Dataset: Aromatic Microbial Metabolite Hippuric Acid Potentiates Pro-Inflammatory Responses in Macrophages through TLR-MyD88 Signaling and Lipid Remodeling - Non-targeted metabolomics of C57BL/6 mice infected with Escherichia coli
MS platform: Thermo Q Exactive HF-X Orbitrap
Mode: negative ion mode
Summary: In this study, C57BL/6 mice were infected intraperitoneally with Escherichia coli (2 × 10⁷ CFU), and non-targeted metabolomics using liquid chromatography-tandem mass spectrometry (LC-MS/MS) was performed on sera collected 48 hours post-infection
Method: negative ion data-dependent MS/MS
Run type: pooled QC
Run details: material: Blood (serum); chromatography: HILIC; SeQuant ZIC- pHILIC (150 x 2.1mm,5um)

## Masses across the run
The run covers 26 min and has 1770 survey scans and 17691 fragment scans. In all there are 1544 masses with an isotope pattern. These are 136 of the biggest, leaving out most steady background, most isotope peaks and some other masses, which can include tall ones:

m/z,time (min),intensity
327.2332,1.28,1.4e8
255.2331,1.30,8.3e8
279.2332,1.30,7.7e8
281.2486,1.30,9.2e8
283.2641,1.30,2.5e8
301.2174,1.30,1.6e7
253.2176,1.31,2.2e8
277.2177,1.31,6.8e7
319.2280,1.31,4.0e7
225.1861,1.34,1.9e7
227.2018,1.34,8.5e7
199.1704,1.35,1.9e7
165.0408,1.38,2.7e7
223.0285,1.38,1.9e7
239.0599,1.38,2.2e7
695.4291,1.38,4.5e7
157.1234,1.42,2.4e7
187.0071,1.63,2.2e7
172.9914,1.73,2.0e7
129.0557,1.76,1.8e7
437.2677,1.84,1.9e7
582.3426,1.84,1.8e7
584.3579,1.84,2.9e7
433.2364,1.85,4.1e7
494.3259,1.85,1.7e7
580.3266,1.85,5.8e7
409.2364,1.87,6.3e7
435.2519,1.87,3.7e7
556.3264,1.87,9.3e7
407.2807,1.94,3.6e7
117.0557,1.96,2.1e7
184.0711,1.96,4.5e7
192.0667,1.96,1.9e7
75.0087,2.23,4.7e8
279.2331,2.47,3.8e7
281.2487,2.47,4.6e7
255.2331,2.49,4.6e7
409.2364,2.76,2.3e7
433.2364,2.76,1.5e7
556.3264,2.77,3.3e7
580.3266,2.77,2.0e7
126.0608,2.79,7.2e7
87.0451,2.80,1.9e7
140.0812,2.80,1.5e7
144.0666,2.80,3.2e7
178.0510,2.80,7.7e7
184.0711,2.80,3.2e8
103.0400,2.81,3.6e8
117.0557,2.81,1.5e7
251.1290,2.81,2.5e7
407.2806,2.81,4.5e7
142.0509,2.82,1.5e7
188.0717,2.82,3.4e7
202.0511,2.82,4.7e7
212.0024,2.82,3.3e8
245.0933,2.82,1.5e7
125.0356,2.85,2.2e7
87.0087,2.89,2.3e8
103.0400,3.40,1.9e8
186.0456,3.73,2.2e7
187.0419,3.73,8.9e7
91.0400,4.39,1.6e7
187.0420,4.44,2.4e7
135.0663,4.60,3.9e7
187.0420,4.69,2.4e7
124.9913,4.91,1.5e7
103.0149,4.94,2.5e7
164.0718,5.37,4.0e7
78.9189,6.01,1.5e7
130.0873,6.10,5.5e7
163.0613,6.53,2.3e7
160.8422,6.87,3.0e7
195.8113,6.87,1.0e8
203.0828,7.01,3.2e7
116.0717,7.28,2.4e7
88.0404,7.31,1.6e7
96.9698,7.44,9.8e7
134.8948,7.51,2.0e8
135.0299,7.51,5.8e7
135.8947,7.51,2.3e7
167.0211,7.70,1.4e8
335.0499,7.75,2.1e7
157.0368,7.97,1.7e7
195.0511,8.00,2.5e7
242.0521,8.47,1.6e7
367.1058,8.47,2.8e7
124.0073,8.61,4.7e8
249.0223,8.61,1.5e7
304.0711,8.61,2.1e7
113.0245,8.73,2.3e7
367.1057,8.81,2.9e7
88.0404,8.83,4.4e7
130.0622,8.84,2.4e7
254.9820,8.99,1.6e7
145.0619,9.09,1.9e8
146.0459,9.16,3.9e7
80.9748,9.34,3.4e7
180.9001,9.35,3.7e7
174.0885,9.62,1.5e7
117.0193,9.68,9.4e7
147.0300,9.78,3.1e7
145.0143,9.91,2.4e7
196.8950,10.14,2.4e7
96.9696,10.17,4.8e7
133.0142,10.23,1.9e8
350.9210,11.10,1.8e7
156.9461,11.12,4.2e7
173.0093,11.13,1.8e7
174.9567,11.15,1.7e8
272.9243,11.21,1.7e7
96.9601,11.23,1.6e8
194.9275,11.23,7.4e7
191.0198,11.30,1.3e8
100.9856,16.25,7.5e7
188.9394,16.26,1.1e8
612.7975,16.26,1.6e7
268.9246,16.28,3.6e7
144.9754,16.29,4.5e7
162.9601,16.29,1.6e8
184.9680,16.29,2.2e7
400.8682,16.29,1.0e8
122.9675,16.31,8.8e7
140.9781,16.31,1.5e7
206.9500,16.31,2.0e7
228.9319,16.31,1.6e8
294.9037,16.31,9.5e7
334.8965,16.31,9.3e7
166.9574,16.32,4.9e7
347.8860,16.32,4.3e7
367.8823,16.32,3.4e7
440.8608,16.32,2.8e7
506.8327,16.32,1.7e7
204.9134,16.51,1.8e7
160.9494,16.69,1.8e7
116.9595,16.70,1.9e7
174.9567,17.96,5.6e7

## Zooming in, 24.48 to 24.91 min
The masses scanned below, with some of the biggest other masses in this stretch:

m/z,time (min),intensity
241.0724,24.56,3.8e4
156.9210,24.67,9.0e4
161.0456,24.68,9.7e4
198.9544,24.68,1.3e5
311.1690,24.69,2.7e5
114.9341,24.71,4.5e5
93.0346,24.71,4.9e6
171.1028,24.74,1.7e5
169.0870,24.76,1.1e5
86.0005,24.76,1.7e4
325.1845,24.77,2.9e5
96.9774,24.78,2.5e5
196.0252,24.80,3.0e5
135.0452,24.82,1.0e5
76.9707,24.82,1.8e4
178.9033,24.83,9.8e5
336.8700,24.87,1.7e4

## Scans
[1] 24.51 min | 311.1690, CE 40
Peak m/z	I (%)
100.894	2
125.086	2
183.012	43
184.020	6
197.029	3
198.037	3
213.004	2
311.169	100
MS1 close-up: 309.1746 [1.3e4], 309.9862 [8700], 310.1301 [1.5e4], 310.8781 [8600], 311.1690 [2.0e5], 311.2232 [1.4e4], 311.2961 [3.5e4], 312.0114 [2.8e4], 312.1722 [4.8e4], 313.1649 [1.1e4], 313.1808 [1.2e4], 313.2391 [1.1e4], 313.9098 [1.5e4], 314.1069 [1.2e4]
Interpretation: C17H27O3S-; most likely C17H28O3S as [M-H]-. No structure assigned. Likely class: Benzene and substituted derivatives.
Possible structures for C17H28O3S [M-H]- (probability): 13% 4-undecan-3-ylbenzenesulfonic acid, CCCCCCCCC(CC)c1ccc(S(=O)(=O)O)cc1; 11% 4-undecan-6-ylbenzenesulfonic acid, CCCCCC(CCCCC)c1ccc(S(=O)(=O)O)cc1; 7% C11-LAS, CCCCCCC(CCCC)c1ccc(S(=O)(=O)O)cc1; 7% 4-undecan-2-ylbenzenesulfonic acid, CCCCCCCCCC(C)c1ccc(S(=O)(=O)O)cc1; 62% other
Peak assignments: 183.012: C8H7O3S- (loss of C9H20); 184.020: C8H8O3S-•; 197.029: C9H9O3S- (loss of C8H18); 311.169: precursor

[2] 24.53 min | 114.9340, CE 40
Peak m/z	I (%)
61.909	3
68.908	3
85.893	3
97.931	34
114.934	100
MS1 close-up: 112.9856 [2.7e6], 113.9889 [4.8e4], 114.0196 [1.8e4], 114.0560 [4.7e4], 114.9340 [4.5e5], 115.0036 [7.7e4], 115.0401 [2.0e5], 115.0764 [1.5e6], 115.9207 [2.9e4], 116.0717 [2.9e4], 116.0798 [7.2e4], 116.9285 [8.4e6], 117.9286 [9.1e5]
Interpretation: Reads as inorganic or metal-containing ion. The spectrum may be mixed.

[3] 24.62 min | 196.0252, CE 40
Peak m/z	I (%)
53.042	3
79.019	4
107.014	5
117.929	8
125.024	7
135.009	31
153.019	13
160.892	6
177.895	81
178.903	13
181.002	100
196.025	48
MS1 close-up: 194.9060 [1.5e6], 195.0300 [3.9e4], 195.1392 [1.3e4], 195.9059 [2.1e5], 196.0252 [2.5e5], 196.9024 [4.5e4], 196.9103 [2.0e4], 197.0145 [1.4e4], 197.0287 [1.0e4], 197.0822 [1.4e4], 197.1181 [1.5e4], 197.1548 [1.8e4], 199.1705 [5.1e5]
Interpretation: C8H6NO5-; most likely C8H7NO5 as [M-H]-. No structure assigned. Likely class: Benzene and substituted derivatives.
Possible structures for C8H7NO5 [M-H]- (probability): 60% 5-Nitrovanillin, COc1cc(C=O)cc([N+](=O)[O-])c1O; 3% (4-hydroxy-3-methoxyphenyl)-nitromethanone, COc1cc(C(=O)[N+](=O)[O-])ccc1O; 37% other
Peak assignments: 125.024: C6H5O3- (loss of C2HNO2); 153.019: C7H5O4- (loss of HNCO); 196.025: precursor

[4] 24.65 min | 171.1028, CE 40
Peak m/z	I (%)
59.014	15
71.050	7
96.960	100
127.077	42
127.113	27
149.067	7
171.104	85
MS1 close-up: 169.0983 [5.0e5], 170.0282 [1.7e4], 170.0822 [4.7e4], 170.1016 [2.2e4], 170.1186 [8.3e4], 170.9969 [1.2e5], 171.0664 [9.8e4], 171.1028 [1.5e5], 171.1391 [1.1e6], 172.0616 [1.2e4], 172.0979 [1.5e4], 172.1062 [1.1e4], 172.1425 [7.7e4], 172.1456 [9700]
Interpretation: Best ion formula, uncertain: C9H15O3-. The spectrum may be mixed.

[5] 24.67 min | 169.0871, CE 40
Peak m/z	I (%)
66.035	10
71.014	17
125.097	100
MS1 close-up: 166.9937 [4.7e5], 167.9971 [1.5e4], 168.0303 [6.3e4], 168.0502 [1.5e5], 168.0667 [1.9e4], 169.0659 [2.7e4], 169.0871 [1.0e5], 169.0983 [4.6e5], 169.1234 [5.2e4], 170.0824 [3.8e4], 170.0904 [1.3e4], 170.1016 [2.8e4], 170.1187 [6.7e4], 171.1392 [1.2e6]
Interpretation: C9H13O3-; most likely C9H14O3 as [M-H]-. No structure assigned.
Possible structures for C9H14O3 [M-H]- (probability): 10% CC(=O)C1CC(C(=O)O)C1(C)C; 8% 2,2-dimethyl-4-oxocyclohexane-1-carboxylic acid, CC1(C)CC(=O)CCC1C(=O)O; 5% 3,3-dimethyl-4-oxocyclohexane-1-carboxylic acid, CC1(C)CC(C(=O)O)CCC1=O; 4% 2,2-dimethyl-5-oxocyclohexane-1-carboxylic acid, CC1(C)CCC(=O)CC1C(=O)O; 3% 1-methyl-2-oxabicyclo[2.2.2]octane-3-carboxylic acid, CC12CCC(CC1)C(C(=O)O)O2; 70% other
Peak assignments: 71.014: C3H3O2- (loss of C6H10O); 125.097: C8H13O- (loss of CO2)

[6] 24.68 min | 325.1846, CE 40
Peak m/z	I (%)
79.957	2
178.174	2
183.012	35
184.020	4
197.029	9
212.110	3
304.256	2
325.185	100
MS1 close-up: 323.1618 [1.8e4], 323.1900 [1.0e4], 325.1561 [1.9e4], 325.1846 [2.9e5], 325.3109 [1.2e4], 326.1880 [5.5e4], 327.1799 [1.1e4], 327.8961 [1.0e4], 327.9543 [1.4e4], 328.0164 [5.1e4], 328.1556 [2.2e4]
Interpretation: [M-H]- of C18H30O3S; a weak lead is 4-dodecan-6-ylbenzenesulfonic acid, CCCCCCC(CCCCC)c1ccc(S(=O)(=O)O)cc1 or something close to it. Likely class: Benzene and substituted derivatives.
Peak assignments: 183.012: C8H7O3S- (loss of C10H22); 184.020: C8H8O3S-•; 197.029: C9H9O3S- (loss of C9H20); 325.185: precursor

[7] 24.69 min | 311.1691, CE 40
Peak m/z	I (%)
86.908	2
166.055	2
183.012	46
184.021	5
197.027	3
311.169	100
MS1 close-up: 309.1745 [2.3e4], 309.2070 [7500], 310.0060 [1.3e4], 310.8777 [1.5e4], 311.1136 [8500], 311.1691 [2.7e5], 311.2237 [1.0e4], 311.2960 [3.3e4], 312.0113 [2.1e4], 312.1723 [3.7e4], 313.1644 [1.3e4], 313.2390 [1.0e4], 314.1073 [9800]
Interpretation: C17H27O3S-; most likely C17H28O3S as [M-H]-. No structure assigned. Likely class: Benzene and substituted derivatives.
Possible structures for C17H28O3S [M-H]- (probability): 13% 4-undecan-3-ylbenzenesulfonic acid, CCCCCCCCC(CC)c1ccc(S(=O)(=O)O)cc1; 11% 4-undecan-6-ylbenzenesulfonic acid, CCCCCC(CCCCC)c1ccc(S(=O)(=O)O)cc1; 7% C11-LAS, CCCCCCC(CCCC)c1ccc(S(=O)(=O)O)cc1; 7% 4-undecan-2-ylbenzenesulfonic acid, CCCCCCCCCC(C)c1ccc(S(=O)(=O)O)cc1; 62% other
Peak assignments: 183.012: C8H7O3S- (loss of C9H20); 184.021: C8H8O3S-•; 197.027: C9H9O3S- (loss of C8H18); 311.169: precursor

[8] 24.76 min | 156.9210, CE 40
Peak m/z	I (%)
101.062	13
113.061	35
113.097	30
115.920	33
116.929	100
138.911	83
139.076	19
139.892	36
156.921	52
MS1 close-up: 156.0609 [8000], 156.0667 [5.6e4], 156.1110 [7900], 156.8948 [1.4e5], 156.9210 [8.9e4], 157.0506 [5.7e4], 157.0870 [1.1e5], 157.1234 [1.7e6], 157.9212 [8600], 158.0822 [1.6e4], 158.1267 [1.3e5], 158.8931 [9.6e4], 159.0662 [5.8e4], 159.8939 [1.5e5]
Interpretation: Reads as inorganic or metal-containing ion. The spectrum may be mixed.

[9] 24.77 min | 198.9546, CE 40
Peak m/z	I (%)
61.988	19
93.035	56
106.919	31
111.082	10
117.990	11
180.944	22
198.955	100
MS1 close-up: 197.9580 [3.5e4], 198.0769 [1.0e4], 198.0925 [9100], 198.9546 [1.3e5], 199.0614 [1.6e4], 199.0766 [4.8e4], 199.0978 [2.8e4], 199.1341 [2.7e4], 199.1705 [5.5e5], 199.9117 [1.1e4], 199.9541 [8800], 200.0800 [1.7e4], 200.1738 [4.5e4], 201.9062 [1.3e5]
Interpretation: Precursor loses H2O to 180.944. The spectrum may be mixed.

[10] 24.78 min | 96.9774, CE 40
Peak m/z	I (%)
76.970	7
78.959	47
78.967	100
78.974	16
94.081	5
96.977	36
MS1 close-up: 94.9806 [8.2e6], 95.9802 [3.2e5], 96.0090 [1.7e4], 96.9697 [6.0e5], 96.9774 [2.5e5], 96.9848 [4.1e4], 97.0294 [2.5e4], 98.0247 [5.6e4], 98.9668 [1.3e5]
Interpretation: Reads as inorganic or metal-containing ion. The spectrum may be mixed.

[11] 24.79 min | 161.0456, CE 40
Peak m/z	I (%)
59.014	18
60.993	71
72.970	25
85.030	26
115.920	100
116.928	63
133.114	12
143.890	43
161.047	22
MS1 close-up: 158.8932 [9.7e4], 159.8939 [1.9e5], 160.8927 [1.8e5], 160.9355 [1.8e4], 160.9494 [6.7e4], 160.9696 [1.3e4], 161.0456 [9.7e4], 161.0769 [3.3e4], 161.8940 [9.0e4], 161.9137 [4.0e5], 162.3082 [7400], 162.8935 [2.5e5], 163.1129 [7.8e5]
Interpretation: Best ion formula, uncertain: C6H9O5-. The spectrum may be mixed.

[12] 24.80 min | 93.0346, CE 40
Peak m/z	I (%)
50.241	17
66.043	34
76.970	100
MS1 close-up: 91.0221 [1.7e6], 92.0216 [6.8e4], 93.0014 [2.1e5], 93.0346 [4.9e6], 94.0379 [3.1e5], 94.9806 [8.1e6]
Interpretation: Best ion formula, uncertain: C6H5O-. A better scan would help confirm this. Much of the strong signal is not assigned to this ion.

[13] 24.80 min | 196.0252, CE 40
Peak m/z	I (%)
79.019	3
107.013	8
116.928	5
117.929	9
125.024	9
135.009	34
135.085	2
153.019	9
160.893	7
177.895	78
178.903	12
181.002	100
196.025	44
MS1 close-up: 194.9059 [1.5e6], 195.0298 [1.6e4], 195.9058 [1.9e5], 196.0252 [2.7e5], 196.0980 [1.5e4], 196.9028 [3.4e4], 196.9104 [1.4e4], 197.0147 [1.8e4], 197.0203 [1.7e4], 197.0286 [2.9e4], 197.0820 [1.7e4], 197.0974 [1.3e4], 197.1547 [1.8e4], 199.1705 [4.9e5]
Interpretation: C8H6NO5-; most likely C8H7NO5 as [M-H]-. No structure assigned. Likely class: Benzene and substituted derivatives.
Possible structures for C8H7NO5 [M-H]- (probability): 60% 5-Nitrovanillin, COc1cc(C=O)cc([N+](=O)[O-])c1O; 3% (4-hydroxy-3-methoxyphenyl)-nitromethanone, COc1cc(C(=O)[N+](=O)[O-])ccc1O; 37% other
Peak assignments: 125.024: C6H5O3- (loss of C2HNO2); 153.019: C7H5O4- (loss of HNCO); 196.025: precursor

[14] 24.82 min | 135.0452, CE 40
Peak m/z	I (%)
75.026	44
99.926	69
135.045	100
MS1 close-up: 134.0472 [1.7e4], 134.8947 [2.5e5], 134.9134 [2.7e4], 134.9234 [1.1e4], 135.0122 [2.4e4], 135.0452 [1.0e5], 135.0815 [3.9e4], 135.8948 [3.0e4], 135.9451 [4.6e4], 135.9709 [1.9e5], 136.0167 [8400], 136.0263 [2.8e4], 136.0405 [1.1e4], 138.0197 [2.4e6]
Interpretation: The ion is C8H7O2-. A better scan would help confirm this. The spectrum may be mixed.

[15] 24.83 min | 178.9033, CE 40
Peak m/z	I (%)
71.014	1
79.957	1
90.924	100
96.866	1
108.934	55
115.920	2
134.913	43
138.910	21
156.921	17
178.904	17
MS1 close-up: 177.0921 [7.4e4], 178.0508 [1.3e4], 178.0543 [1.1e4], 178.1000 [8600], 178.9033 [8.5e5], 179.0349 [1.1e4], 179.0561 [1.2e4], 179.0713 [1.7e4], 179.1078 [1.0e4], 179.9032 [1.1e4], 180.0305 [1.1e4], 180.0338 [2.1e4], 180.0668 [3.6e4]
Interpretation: Reads as inorganic or metal-containing ion.

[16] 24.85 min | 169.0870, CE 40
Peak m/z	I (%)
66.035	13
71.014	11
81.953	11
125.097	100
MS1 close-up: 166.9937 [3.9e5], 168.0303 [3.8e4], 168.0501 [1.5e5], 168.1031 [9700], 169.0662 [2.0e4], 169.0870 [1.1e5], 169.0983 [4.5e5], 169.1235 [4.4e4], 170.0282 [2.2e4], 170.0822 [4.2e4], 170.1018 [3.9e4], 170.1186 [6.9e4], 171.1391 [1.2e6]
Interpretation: C9H13O3-; most likely C9H14O3 as [M-H]-. No structure assigned.
Possible structures for C9H14O3 [M-H]- (probability): 10% CC(=O)C1CC(C(=O)O)C1(C)C; 8% 2,2-dimethyl-4-oxocyclohexane-1-carboxylic acid, CC1(C)CC(=O)CCC1C(=O)O; 5% 3,3-dimethyl-4-oxocyclohexane-1-carboxylic acid, CC1(C)CC(C(=O)O)CCC1=O; 4% 2,2-dimethyl-5-oxocyclohexane-1-carboxylic acid, CC1(C)CCC(=O)CC1C(=O)O; 3% 1-methyl-2-oxabicyclo[2.2.2]octane-3-carboxylic acid, CC12CCC(CC1)C(C(=O)O)O2; 70% other
Peak assignments: 71.014: C3H3O2- (loss of C6H10O); 125.097: C8H13O- (loss of CO2)

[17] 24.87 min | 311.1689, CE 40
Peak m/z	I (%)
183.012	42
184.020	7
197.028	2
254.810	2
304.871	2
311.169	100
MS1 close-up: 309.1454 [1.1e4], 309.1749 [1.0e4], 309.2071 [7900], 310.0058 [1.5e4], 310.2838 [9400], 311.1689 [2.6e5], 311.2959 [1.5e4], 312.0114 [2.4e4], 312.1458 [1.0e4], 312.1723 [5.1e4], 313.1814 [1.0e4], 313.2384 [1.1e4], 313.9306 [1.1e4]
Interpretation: C17H27O3S-; most likely C17H28O3S as [M-H]-. No structure assigned. Likely class: Benzene and substituted derivatives.
Possible structures for C17H28O3S [M-H]- (probability): 13% 4-undecan-3-ylbenzenesulfonic acid, CCCCCCCCC(CC)c1ccc(S(=O)(=O)O)cc1; 11% 4-undecan-6-ylbenzenesulfonic acid, CCCCCC(CCCCC)c1ccc(S(=O)(=O)O)cc1; 7% C11-LAS, CCCCCCC(CCCC)c1ccc(S(=O)(=O)O)cc1; 7% 4-undecan-2-ylbenzenesulfonic acid, CCCCCCCCCC(C)c1ccc(S(=O)(=O)O)cc1; 62% other
Peak assignments: 183.012: C8H7O3S- (loss of C9H20); 184.020: C8H8O3S-•; 197.028: C9H9O3S- (loss of C8H18); 311.169: precursor

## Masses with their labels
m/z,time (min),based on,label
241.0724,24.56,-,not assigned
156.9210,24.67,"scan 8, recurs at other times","probably an inorganic or metal-containing ion (perhaps background, or a peak's tail)"
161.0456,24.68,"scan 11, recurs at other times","tentatively C6H9O5- (the spectrum may be mixed) (perhaps background, or a peak's tail)"
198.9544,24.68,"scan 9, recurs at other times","not assigned (perhaps background, or a peak's tail)"
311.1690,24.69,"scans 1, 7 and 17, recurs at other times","probably C17H28O3S [M-H]- (perhaps background, or a peak's tail)"
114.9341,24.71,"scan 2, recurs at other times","probably an inorganic or metal-containing ion (perhaps background, or a peak's tail)"
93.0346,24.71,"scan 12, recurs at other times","tentatively C6H5O- (the spectrum may be mixed) (perhaps background, or a peak's tail)"
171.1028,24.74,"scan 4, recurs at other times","tentatively C9H15O3- (the spectrum may be mixed) (perhaps background, or a peak's tail)"
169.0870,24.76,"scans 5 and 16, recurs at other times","probably C9H14O3 [M-H]- (perhaps background, or a peak's tail)"
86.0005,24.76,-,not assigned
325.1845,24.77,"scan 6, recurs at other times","tentatively 4-dodecan-6-ylbenzenesulfonic acid or an isomer, C18H30O3S [M-H]-, usually a lab contaminant (perhaps background, or a peak's tail)"
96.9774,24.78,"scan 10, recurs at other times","probably an inorganic or metal-containing ion (perhaps background, or a peak's tail)"
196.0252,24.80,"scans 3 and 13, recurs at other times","probably C8H7NO5 [M-H]- (perhaps background, or a peak's tail)"
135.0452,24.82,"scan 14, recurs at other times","probably C8H7O2- (the spectrum may be mixed) (perhaps background, or a peak's tail)"
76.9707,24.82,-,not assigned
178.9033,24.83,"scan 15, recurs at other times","probably an inorganic or metal-containing ion (perhaps background, or a peak's tail)"
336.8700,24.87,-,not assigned